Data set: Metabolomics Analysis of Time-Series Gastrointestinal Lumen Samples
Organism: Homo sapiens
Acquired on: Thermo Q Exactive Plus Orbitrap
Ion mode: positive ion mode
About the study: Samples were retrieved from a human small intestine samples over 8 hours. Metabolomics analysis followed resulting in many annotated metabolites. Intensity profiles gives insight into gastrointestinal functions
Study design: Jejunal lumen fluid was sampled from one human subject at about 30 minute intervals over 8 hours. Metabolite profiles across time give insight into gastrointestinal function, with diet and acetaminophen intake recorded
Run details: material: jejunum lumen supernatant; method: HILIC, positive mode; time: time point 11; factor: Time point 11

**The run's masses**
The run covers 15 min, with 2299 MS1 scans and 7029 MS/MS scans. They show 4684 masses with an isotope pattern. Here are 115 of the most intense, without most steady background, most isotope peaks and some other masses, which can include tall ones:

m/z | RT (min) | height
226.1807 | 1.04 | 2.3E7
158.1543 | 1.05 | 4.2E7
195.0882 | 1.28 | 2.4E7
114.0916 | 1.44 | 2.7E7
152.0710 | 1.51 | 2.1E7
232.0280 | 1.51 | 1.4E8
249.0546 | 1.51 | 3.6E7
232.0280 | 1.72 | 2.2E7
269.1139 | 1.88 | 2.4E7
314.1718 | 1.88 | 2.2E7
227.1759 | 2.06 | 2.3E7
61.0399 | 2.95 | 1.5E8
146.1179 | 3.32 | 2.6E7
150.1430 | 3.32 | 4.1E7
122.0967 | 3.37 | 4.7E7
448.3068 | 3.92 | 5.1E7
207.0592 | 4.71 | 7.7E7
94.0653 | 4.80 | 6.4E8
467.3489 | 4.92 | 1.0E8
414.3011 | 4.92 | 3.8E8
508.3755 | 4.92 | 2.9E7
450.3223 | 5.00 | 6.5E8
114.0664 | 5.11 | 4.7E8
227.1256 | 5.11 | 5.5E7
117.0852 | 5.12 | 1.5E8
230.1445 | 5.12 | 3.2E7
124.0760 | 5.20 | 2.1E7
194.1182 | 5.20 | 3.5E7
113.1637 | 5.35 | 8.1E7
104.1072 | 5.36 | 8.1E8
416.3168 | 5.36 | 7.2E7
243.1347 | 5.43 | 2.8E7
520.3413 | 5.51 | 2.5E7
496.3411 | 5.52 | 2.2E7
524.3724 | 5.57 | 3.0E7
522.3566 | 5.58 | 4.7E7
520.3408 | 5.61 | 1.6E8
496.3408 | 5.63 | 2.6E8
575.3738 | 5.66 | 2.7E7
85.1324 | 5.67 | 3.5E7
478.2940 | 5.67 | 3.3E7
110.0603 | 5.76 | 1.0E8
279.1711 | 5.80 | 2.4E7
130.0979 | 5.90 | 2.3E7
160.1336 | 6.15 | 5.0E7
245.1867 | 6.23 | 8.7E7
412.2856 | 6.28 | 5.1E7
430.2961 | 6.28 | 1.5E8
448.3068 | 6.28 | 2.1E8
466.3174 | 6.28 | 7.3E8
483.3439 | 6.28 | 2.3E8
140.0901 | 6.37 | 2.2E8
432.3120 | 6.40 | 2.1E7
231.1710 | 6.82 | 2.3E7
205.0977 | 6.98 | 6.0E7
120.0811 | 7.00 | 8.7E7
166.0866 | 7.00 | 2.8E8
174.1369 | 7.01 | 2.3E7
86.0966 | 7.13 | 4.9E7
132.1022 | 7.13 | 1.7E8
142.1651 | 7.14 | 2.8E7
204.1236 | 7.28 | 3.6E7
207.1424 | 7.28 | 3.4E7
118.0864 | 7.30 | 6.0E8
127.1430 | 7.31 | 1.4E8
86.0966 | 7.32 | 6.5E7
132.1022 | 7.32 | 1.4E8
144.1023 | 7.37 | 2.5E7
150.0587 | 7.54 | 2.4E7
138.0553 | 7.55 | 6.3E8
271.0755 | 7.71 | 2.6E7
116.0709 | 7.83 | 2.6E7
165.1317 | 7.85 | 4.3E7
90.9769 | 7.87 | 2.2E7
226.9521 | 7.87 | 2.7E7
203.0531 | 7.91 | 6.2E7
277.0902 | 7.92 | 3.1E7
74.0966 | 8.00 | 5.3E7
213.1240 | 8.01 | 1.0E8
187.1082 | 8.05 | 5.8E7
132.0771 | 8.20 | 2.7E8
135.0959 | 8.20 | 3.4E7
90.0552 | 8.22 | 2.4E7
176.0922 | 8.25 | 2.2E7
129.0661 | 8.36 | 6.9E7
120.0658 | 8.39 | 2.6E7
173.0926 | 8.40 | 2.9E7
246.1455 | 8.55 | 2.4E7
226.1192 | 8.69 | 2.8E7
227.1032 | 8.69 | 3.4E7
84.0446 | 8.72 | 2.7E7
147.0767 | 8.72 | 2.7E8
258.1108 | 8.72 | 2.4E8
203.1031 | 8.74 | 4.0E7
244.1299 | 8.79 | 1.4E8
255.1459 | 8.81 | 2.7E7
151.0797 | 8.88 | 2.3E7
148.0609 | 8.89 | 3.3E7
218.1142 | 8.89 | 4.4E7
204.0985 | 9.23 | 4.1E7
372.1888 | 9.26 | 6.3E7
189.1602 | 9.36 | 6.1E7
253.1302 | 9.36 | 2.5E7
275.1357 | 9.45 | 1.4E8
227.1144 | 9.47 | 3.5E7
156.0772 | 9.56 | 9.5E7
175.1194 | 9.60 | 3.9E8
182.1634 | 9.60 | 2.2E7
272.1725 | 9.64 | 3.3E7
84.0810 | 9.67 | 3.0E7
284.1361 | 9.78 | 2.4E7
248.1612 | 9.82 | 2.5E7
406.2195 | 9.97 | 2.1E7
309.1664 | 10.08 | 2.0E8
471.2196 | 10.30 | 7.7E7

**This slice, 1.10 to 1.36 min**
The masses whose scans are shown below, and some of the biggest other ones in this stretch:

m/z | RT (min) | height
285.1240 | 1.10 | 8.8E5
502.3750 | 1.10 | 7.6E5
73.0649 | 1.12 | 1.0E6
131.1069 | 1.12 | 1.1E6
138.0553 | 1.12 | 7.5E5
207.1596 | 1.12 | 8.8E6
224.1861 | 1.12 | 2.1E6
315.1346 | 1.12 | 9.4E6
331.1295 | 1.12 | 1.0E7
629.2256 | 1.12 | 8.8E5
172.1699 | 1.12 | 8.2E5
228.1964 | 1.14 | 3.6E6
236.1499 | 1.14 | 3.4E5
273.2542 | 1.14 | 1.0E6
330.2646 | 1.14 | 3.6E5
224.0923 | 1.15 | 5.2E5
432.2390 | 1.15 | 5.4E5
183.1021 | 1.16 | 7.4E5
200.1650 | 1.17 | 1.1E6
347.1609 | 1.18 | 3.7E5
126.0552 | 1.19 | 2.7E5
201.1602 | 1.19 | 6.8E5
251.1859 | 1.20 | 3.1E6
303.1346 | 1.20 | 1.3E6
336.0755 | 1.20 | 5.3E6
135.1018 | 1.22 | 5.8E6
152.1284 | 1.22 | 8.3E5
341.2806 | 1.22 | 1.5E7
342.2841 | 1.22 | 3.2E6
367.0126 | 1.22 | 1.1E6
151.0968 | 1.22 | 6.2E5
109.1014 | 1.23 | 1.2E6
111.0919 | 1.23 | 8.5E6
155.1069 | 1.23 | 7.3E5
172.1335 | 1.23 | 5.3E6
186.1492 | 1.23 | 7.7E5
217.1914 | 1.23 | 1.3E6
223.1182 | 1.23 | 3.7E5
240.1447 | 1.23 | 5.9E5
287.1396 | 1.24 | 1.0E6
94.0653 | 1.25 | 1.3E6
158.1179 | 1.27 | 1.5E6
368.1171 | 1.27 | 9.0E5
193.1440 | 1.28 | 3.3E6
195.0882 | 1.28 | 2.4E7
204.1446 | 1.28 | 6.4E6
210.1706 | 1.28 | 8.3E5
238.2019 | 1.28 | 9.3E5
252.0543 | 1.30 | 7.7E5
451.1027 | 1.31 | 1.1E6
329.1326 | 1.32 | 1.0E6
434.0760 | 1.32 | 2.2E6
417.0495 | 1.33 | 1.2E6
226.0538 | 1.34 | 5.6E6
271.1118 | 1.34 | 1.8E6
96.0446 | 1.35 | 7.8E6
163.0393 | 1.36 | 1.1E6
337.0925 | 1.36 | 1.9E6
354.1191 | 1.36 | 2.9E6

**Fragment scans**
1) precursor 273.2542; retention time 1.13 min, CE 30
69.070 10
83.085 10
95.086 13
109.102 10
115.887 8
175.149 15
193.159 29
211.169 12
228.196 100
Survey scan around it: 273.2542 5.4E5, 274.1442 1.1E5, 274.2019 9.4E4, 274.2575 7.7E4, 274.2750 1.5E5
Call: Ion formula C15H33N2O2+; adduct and structure open. This ion alone may not settle the call. (p = 0.98).
Fragment ions: m/z 69.070 C5H9+; m/z 83.085 C6H11+ loss of C9H22N2O2; m/z 95.086 C7H11+; m/z 109.102 C8H13+; m/z 228.196 C13H26NO2+ loss of C2H7N

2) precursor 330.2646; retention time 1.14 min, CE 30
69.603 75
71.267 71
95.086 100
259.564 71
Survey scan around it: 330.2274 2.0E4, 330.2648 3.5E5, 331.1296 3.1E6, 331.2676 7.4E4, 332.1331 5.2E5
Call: Ion formula C18H36NO4+; adduct and structure open. A better scan would help confirm this.

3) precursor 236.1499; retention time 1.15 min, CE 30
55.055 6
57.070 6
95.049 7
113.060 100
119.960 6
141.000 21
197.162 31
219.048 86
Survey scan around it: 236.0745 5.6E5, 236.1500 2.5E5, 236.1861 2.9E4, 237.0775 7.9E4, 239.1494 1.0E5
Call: Ion formula probably C10H22NO5+. This ion alone may not settle the call. Much of the strong signal is not assigned to this ion. The spectrum may be mixed.

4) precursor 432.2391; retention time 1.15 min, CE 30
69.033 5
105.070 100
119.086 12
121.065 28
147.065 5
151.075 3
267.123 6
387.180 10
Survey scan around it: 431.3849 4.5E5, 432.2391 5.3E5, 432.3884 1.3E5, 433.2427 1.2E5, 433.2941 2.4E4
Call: Ion formula probably C24H34NO6+. (p = 0.85).
Fragment ions: m/z 69.033 C4H5O+; m/z 105.070 C8H9+; m/z 119.086 C9H11+; m/z 121.065 C8H9O+; m/z 147.065 C6H11O4+; m/z 267.123 C14H19O5+ loss of C10H15NO

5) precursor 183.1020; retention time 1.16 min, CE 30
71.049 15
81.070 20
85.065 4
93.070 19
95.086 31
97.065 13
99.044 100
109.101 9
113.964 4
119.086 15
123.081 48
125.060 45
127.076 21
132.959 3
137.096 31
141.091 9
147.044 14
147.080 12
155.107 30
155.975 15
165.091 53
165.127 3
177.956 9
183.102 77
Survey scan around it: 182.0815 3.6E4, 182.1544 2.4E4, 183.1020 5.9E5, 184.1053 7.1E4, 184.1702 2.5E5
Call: Ion formula C10H15O3+; adduct and structure open. (p = 1.00).
Fragment ions: m/z 71.049 C4H7O+ loss of C6H8O2; m/z 81.070 C6H9+ loss of C4H6O3; m/z 85.065 C5H9O+ loss of C5H6O2; m/z 93.070 C7H9+ loss of C3H6O3; m/z 95.086 C7H11+ loss of C3H4O3; m/z 97.065 C6H9O+ loss of C4H6O2; m/z 99.044 C5H7O2+ loss of C5H8O; m/z 109.101 C8H13+ loss of C2H2O3; m/z 119.086 C9H11+ loss of CH2O2 + H2O; m/z 123.081 C8H11O+ loss of C2H4O2; m/z 125.060 C7H9O2+ loss of C3H6O; m/z 127.076 C7H11O2+ loss of C3H4O; m/z 137.096 C9H13O+ loss of CH2O2; m/z 141.091 C8H13O2+ loss of C2H2O; m/z 147.080 C10H11O+ loss of 2 H2O; m/z 155.107 C9H15O2+ loss of CO; m/z 165.091 C10H13O2+ loss of H2O; m/z 183.102 C10H15O3+ precursor

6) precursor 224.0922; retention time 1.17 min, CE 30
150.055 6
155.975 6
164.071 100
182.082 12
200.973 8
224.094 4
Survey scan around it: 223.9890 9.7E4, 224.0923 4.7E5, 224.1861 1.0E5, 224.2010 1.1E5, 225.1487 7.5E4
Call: C11H14NO4+; most likely C11H13NO4 as [M+H]+. No structure assigned. (p = 0.95). Class: Phenylpropanoic acids.
Fragment ions: m/z 150.055 C8H8NO2+ loss of C3H6O2; m/z 164.071 C9H10NO2+ loss of C2H4O2; m/z 182.082 C9H12NO3+ loss of C2H2O; m/z 224.094 C11H14NO4+ precursor
Structure candidates for C11H13NO4 [M+H]+, most likely first: 3-(3-acetamido-4-hydroxyphenyl)propanoic acid, CC(=O)Nc1cc(CCC(=O)O)ccc1O (0.26); not listed (0.74)

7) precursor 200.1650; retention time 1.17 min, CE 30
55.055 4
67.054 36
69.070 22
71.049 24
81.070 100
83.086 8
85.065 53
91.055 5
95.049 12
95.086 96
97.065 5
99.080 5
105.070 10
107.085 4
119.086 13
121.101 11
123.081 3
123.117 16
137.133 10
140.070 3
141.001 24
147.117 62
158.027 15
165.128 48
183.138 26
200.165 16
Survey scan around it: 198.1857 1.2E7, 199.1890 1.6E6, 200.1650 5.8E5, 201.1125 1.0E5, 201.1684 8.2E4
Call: Ion formula C11H22NO2+; adduct and structure open. (p = 0.96).
Fragment ions: m/z 55.055 C4H7+ loss of C7H15NO2; m/z 67.054 C5H7+ loss of C6H15NO2; m/z 69.070 C5H9+ loss of C6H13NO2; m/z 71.049 C4H7O+ loss of C7H15NO; m/z 81.070 C6H9+ loss of C5H13NO2; m/z 83.086 C6H11+ loss of C5H11NO2; m/z 85.065 C5H9O+ loss of C6H13NO; m/z 91.055 C7H7+; m/z 95.049 C6H7O+; m/z 95.086 C7H11+ loss of C4H11NO2; m/z 97.065 C6H9O+ loss of C5H13NO; m/z 99.080 C6H11O+ loss of C5H11NO; m/z 105.070 C8H9+; m/z 119.086 C9H11+; m/z 121.101 C9H13+; m/z 123.117 C9H15+ loss of C2H7NO2; m/z 137.133 C10H17+ loss of CH5NO2; m/z 147.117 C11H15+ loss of 2 H2O + NH3; m/z 165.128 C11H17O+ loss of H2O + NH3; m/z 183.138 C11H19O2+ loss of NH3; m/z 200.165 C11H22NO2+ precursor

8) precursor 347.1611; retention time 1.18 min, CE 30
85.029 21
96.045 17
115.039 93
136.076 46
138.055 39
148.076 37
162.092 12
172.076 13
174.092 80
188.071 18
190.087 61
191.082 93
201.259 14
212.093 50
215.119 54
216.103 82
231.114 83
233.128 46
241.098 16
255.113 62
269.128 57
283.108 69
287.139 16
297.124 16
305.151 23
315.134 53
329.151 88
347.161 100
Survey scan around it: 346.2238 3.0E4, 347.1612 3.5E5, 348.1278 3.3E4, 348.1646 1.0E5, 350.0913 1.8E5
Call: Ion formula probably C18H23N2O5+. (p = 0.75).
Fragment ions: m/z 85.029 C4H5O2+; m/z 96.045 C5H6NO+; m/z 115.039 C5H7O3+; m/z 136.076 C8H10NO+; m/z 138.055 C7H8NO2+; m/z 148.076 C9H10NO+ loss of C9H13NO4; m/z 162.092 C10H12NO+ loss of C8H11NO4; m/z 172.076 C11H10NO+ loss of C7H13NO4; m/z 174.092 C11H12NO+ loss of C7H11NO4; m/z 188.071 C11H10NO2+ loss of C7H13NO3; m/z 190.087 C11H12NO2+ loss of C7H11NO3; m/z 191.082 C10H11N2O2+ loss of C8H12O3; m/z 212.093 C10H14NO4+ loss of C8H9NO; m/z 215.119 C13H15N2O+ loss of C5H8O4; m/z 216.103 C13H14NO2+ loss of C5H9NO3; m/z 231.114 C13H15N2O2+ loss of C5H8O3; m/z 233.128 C13H17N2O2+ loss of C5H6O3; m/z 241.098 C14H13N2O2+ loss of C4H10O3; m/z 255.113 C15H15N2O2+ loss of C3H8O3; m/z 269.128 C16H17N2O2+ loss of C2H6O3; m/z 283.108 C16H15N2O3+; m/z 287.139 C16H19N2O3+ loss of C2H4O2; m/z 297.124 C17H17N2O3+; m/z 305.151 C16H21N2O4+ loss of C2H2O; m/z 315.134 C17H19N2O4+ loss of CH4O; m/z 329.151 C18H21N2O4+ loss of H2O; m/z 347.161 C18H23N2O5+ precursor

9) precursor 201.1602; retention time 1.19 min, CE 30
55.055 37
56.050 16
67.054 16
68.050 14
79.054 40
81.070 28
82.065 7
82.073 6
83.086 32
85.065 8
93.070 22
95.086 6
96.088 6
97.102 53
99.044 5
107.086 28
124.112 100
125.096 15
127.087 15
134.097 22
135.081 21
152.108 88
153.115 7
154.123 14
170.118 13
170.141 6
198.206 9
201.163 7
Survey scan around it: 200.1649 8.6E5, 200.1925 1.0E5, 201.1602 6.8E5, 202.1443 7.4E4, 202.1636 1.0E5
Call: C10H21N2O2+; most likely C10H17NO2 as [M+NH4]+. No structure assigned. (p = 0.95).
Fragment ions: m/z 55.055 C4H7+ loss of C6H14N2O2; m/z 56.050 C3H6N+ loss of C7H15NO2; m/z 67.054 C5H7+ loss of C5H14N2O2; m/z 68.050 C4H6N+ loss of C6H15NO2; m/z 79.054 C6H7+; m/z 81.070 C6H9+ loss of C4H12N2O2; m/z 82.065 C5H8N+ loss of C5H13NO2; m/z 83.086 C6H11+ loss of C4H10N2O2; m/z 85.065 C5H9O+ loss of C5H12N2O; m/z 93.070 C7H9+; m/z 95.086 C7H11+ loss of C3H10N2O2; m/z 97.102 C7H13+ loss of C3H8N2O2; m/z 99.044 C5H7O2+ loss of C5H14N2; m/z 107.086 C8H11+; m/z 124.112 C8H14N+ loss of C2H7NO2; m/z 125.096 C8H13O+ loss of C2H8N2O; m/z 127.087 C6H11N2O+ loss of C4H10O; m/z 134.097 C9H12N+; m/z 152.108 C9H14NO+; m/z 154.123 C9H16NO+ loss of CH5NO; m/z 170.118 C9H16NO2+ loss of CH5N; m/z 201.163 C10H21N2O2+ precursor
Structure candidates for C10H17NO2 [M+NH4]+, most likely first: methyl 8-cyanooctanoate, COC(=O)CCCCCCCC#N (0.40); not listed (0.60)

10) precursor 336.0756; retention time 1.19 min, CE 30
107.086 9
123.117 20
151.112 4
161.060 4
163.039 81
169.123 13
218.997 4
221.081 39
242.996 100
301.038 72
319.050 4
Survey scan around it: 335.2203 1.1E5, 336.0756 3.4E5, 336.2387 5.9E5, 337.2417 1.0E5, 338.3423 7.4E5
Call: C12H18NO8S+; most likely C12H14O8S as [M+NH4]+. No structure assigned. (p = 0.97).
Fragment ions: m/z 107.086 C8H11+; m/z 123.117 C9H15+; m/z 161.060 C10H9O2+; m/z 163.039 C9H7O3+; m/z 169.123 C10H17O2+ loss of C2HNO6S; m/z 242.996 C9H7O6S+; m/z 301.038 C12H13O7S+ loss of H2O + NH3

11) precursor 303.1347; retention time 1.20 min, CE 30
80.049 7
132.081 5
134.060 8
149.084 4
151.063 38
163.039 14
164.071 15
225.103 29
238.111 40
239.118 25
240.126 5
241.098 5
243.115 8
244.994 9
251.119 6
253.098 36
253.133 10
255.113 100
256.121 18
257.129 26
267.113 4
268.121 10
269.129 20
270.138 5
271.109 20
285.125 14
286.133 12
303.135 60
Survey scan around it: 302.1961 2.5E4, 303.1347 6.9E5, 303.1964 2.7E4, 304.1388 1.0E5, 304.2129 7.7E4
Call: Ion formula C16H19N2O4+; adduct and structure open. (p = 0.97).
Fragment ions: m/z 80.049 C5H6N+; m/z 132.081 C9H10N+ loss of C7H9NO4; m/z 134.060 C8H8NO+ loss of C8H11NO3; m/z 151.063 C8H9NO2+•; m/z 163.039 C9H7O3+ loss of C7H12N2O; m/z 164.071 C9H10NO2+ loss of C7H9NO2; m/z 225.103 C14H13N2O+ loss of C2H6O3; m/z 238.111 C15H14N2O+•; m/z 239.118 C15H15N2O+ loss of CH2O2 + H2O; m/z 241.098 C14H13N2O2+ loss of C2H6O2; m/z 253.098 C15H13N2O2+; m/z 255.113 C15H15N2O2+ loss of CH4O2; m/z 256.121 C15H16N2O2+•; m/z 257.129 C15H17N2O2+ loss of CH2O2; m/z 267.113 C16H15N2O2+ loss of 2 H2O; m/z 268.121 C16H16N2O2+•; m/z 271.109 C15H15N2O3+ loss of CH4O; m/z 285.125 C16H17N2O3+ loss of H2O; m/z 303.135 C16H19N2O4+ precursor

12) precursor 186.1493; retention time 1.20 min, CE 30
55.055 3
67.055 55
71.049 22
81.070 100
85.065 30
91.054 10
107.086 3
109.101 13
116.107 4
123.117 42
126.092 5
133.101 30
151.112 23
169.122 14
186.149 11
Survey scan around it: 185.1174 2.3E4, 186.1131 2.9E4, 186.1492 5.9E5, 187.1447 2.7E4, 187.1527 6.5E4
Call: Ion formula C10H20NO2+; adduct and structure open. (p = 1.00).
Fragment ions: m/z 67.055 C5H7+ loss of C5H13NO2; m/z 71.049 C4H7O+ loss of C6H13NO; m/z 81.070 C6H9+ loss of C4H11NO2; m/z 85.065 C5H9O+ loss of C5H11NO; m/z 91.054 C7H7+; m/z 109.101 C8H13+ loss of C2H7NO2; m/z 116.107 C6H14NO+ loss of C4H6O; m/z 123.117 C9H15+ loss of CH5NO2; m/z 126.092 C7H12NO+ loss of C3H8O; m/z 133.101 C10H13+ loss of 2 H2O + NH3; m/z 151.112 C10H15O+ loss of H2O + NH3; m/z 169.122 C10H17O2+ loss of NH3; m/z 186.149 C10H20NO2+ precursor

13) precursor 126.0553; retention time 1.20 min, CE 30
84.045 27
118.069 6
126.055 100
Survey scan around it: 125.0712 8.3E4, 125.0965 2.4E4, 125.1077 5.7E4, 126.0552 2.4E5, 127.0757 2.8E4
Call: Ion formula C6H8NO2+; adduct and structure open. This ion alone may not settle the call. (p = 0.97).
Fragment ions: m/z 84.045 C4H6NO+ loss of C2H2O; m/z 126.055 C6H8NO2+ precursor

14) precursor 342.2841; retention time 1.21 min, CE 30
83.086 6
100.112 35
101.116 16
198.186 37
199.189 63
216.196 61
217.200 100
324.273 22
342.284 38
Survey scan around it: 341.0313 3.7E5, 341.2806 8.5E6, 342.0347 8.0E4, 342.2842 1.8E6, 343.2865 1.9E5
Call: Ion formula C19H37N2O3+; adduct and structure open. The selected precursor is its M+1 isotope peak.

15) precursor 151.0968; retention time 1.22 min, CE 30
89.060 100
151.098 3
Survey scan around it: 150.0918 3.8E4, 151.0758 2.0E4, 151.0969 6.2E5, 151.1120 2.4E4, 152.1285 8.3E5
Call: [M+H]+ of C6H14O4, probably Triethylene glycol, OCCOCCOCCO. (p = 0.77).
Fragment ions: m/z 89.060 C4H9O2+ (piece *CCOCCO); m/z 151.098 C6H15O4+ precursor
Structure candidates for C6H14O4 [M+H]+, most likely first: Triethylene glycol, OCCOCCOCCO (0.77); not listed (0.23)

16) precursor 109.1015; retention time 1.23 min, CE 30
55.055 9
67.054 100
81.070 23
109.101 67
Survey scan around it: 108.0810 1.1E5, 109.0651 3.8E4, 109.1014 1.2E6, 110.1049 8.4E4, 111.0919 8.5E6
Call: Appears at about the same time as scan 12, whose fragments include this mass, so it may be a piece broken off in the ion source. From this scan alone: Ion formula C8H13+; adduct and structure open. (p = 1.00).
Fragment ions: m/z 55.055 C4H7+ loss of C4H6; m/z 67.054 C5H7+ loss of C3H6; m/z 81.070 C6H9+ loss of C2H4; m/z 109.101 C8H13+ precursor

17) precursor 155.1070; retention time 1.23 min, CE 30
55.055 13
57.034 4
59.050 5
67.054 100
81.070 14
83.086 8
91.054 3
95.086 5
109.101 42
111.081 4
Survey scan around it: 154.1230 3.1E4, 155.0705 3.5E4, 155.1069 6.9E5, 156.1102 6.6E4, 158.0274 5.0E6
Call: C9H15O2+; most likely C9H14O2 as [M+H]+. No structure assigned. (p = 0.91).
Fragment ions: m/z 55.055 C4H7+ loss of C5H8O2; m/z 59.050 C3H7O+ loss of C6H8O; m/z 67.054 C5H7+ loss of C4H8O2; m/z 81.070 C6H9+ loss of C3H6O2; m/z 83.086 C6H11+ loss of C3H4O2; m/z 95.086 C7H11+ loss of C2H4O2; m/z 109.101 C8H13+ loss of CH2O2

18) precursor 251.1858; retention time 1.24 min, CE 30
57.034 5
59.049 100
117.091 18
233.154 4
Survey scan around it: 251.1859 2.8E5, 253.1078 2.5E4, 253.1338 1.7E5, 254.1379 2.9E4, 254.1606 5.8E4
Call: [M+H]+ of C12H26O5; best candidate, uncertain: Tetrapropylene glycol, CC(O)COC(C)COC(C)COC(C)CO. (p = 0.53). Class: Organooxygen compounds.
Fragment ions: m/z 57.034 C3H5O+; m/z 59.049 C3H7O+ loss of C9H20O4; m/z 117.091 C6H13O2+ loss of C6H14O3
Structure candidates for C12H26O5 [M+H]+, most likely first: Tetrapropylene glycol, CC(O)COC(C)COC(C)COC(C)CO (0.53); CC(O)COCC(C)OC(C)COCC(C)O (0.07); 1-[2-[2-(2-hydroxypropoxy)propoxy]propoxy]propan-2-ol, CC(O)COCC(C)OCC(C)OCC(C)O (0.06); 3-[3-[3-(3-hydroxypropoxy)propoxy]propoxy]propan-1-ol, OCCCOCCCOCCCOCCCO (0.04); not listed (0.30)

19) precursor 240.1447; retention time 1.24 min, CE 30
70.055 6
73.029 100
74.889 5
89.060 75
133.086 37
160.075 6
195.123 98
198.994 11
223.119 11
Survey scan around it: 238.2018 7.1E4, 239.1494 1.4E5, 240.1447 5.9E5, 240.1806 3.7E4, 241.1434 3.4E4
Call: Ion formula C9H22NO6+; adduct and structure open. (p = 1.00). Class: Carboxylic acids and derivatives.
Fragment ions: m/z 73.029 C3H5O2+; m/z 89.060 C4H9O2+ loss of C5H13NO4; m/z 133.086 C6H13O3+ loss of C3H9NO3; m/z 195.123 C8H19O5+ loss of CH3NO

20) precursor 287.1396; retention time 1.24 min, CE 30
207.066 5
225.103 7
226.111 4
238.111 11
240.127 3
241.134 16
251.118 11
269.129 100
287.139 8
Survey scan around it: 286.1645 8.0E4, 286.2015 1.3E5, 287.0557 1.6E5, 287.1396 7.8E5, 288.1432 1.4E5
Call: Ion formula C16H19N2O3+; adduct and structure open. (p = 1.00).
Fragment ions: m/z 225.103 C14H13N2O+ loss of C2H6O2; m/z 238.111 C15H14N2O+•; m/z 241.134 C15H17N2O+ loss of CH2O2; m/z 251.118 C16H15N2O+ loss of 2 H2O; m/z 269.129 C16H17N2O2+ loss of H2O; m/z 287.139 C16H19N2O3+ precursor

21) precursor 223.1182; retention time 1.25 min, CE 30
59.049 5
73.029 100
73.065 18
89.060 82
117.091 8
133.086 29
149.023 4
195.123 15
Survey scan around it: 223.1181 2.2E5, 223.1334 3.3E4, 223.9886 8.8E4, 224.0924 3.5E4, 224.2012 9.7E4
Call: [M+H]+ of C9H18O6, probably 2-[2-[2-(2-hydroxyethoxy)ethoxy]ethoxy]ethyl formate, O=COCCOCCOCCOCCO. (p = 0.75). Class: Carboxylic acids and derivatives.
Fragment ions: m/z 59.049 C3H7O+ loss of C6H12O5; m/z 73.029 C3H5O2+ loss of C6H14O4; m/z 73.065 C4H9O+ loss of C5H10O5; m/z 89.060 C4H9O2+ (piece *CCOCCO); m/z 117.091 C6H13O2+ loss of C3H6O4; m/z 133.086 C6H13O3+ (piece *CCOCCOCCO); m/z 195.123 C8H19O5+ loss of CO
Structure candidates for C9H18O6 [M+H]+, most likely first: 2-[2-[2-(2-hydroxyethoxy)ethoxy]ethoxy]ethyl formate, O=COCCOCCOCCOCCO (0.75); not listed (0.25)

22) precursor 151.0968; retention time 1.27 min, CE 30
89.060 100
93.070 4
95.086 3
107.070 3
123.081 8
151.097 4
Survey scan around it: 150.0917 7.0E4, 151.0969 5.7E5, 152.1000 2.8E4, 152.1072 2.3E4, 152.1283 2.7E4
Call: [M+H]+ of C6H14O4, probably Triethylene glycol, OCCOCCOCCO. (p = 0.80). Class: Organooxygen compounds.
Fragment ions: m/z 89.060 C4H9O2+ (piece *CCOCCO); m/z 151.097 C6H15O4+ precursor
Structure candidates for C6H14O4 [M+H]+, most likely first: Triethylene glycol, OCCOCCOCCO (0.80); not listed (0.20)

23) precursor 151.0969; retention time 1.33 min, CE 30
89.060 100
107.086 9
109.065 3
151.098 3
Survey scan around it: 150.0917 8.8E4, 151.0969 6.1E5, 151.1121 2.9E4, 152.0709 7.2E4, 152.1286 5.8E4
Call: [M+H]+ of C6H14O4, probably Triethylene glycol, OCCOCCOCCO. (p = 0.78). Class: Organooxygen compounds.
Fragment ions: m/z 89.060 C4H9O2+ (piece *CCOCCO); m/z 151.098 C6H15O4+ precursor
Structure candidates for C6H14O4 [M+H]+, most likely first: Triethylene glycol, OCCOCCOCCO (0.78); not listed (0.22)

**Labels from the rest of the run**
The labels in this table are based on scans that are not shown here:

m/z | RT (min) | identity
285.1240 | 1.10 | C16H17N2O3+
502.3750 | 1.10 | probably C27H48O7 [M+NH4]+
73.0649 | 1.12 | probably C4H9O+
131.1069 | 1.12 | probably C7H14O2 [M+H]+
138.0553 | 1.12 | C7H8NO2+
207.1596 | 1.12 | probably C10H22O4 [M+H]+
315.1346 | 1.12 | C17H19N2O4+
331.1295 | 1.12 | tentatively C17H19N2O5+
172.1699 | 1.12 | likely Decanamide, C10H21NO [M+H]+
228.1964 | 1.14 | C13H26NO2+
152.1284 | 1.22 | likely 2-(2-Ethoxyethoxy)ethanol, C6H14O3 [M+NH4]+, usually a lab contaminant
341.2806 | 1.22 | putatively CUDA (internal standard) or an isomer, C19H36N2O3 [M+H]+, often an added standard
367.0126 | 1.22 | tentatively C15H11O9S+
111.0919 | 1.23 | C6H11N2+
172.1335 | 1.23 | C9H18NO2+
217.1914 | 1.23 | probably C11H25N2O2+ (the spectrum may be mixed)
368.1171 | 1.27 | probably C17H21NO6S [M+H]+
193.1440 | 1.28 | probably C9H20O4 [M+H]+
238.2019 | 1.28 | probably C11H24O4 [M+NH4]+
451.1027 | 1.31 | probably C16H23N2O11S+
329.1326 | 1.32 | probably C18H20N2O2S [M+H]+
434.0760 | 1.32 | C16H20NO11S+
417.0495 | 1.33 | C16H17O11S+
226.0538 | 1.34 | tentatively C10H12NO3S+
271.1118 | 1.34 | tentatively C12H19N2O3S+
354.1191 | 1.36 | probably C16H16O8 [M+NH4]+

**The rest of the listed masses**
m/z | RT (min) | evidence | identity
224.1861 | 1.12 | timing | probably [M+NH4]+ of the molecule that gives 207.1596 (C10H22O4)
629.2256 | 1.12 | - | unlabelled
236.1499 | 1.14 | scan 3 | tentatively C10H22NO5+ (the spectrum may be mixed)
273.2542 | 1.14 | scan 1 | probably C15H33N2O2+
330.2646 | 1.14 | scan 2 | probably C18H36NO4+
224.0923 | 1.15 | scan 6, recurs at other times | probably C11H13NO4 [M+H]+ (perhaps background, or a peak's tail)
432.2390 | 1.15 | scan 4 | tentatively C24H34NO6+
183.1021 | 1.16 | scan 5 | C10H15O3+
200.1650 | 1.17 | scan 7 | C11H22NO2+
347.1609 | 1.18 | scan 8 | tentatively C18H23N2O5+
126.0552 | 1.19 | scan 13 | probably C6H8NO2+
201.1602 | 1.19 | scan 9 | probably C10H17NO2 [M+NH4]+
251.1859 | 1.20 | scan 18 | tentatively Tetrapropylene glycol, C12H26O5 [M+H]+, usually a lab contaminant
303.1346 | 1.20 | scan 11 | C16H19N2O4+
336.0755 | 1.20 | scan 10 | probably C12H14O8S [M+NH4]+
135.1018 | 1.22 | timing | probably [M+H]+ of the molecule that gives 152.1284 (likely 2-(2-Ethoxyethoxy)ethanol), usually a lab contaminant
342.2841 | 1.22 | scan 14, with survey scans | probably an isotope peak of 341.2806
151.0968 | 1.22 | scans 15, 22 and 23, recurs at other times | likely Triethylene glycol, C6H14O4 [M+H]+, usually a lab contaminant (perhaps background, or a peak's tail)
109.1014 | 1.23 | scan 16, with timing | C8H13+, probably an in-source fragment of the molecule that gives 186.1492 (C10H20NO2+)
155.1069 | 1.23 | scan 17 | probably C9H14O2 [M+H]+
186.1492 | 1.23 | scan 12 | C10H20NO2+
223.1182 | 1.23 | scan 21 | likely 2-[2-[2-(2-hydroxyethoxy)ethoxy]ethoxy]ethyl formate, C9H18O6 [M+H]+, usually a lab contaminant
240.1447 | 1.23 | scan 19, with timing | probably [M+NH4]+ of the molecule that gives 223.1182 (C9H18O6), usually a lab contaminant
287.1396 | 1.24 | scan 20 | C16H19N2O3+
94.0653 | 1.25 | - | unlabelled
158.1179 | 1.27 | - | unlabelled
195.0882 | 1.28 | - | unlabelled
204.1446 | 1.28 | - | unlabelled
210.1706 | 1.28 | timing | probably [M+NH4]+ of the molecule that gives 193.1440 (C9H20O4)
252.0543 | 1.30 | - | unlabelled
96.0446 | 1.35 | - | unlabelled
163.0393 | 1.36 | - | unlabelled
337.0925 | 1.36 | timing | probably [M+H]+ of the molecule that gives 354.1191 (C16H16O8)

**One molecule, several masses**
- At 1.12 min, 2 masses probably come from one molecule, C10H22O4: 207.1596 [M+H]+ and 224.1861 [M+NH4]+.
- At 1.22 min, 2 masses probably come from one molecule, likely 2-(2-Ethoxyethoxy)ethanol (C6H14O3), usually a lab contaminant: 152.1284 [M+NH4]+ and 135.1018 [M+H]+.
- At 1.23 min, 2 masses probably come from one molecule, likely 2-[2-[2-(2-hydroxyethoxy)ethoxy]ethoxy]ethyl formate (C9H18O6), usually a lab contaminant: 223.1182 [M+H]+ and 240.1447 [M+NH4]+.
- At 1.28 min, 2 masses probably come from one molecule, C9H20O4: 193.1440 [M+H]+ and 210.1706 [M+NH4]+.
- At 1.36 min, 2 masses probably come from one molecule, C16H16O8: 354.1191 [M+NH4]+ and 337.0925 [M+H]+.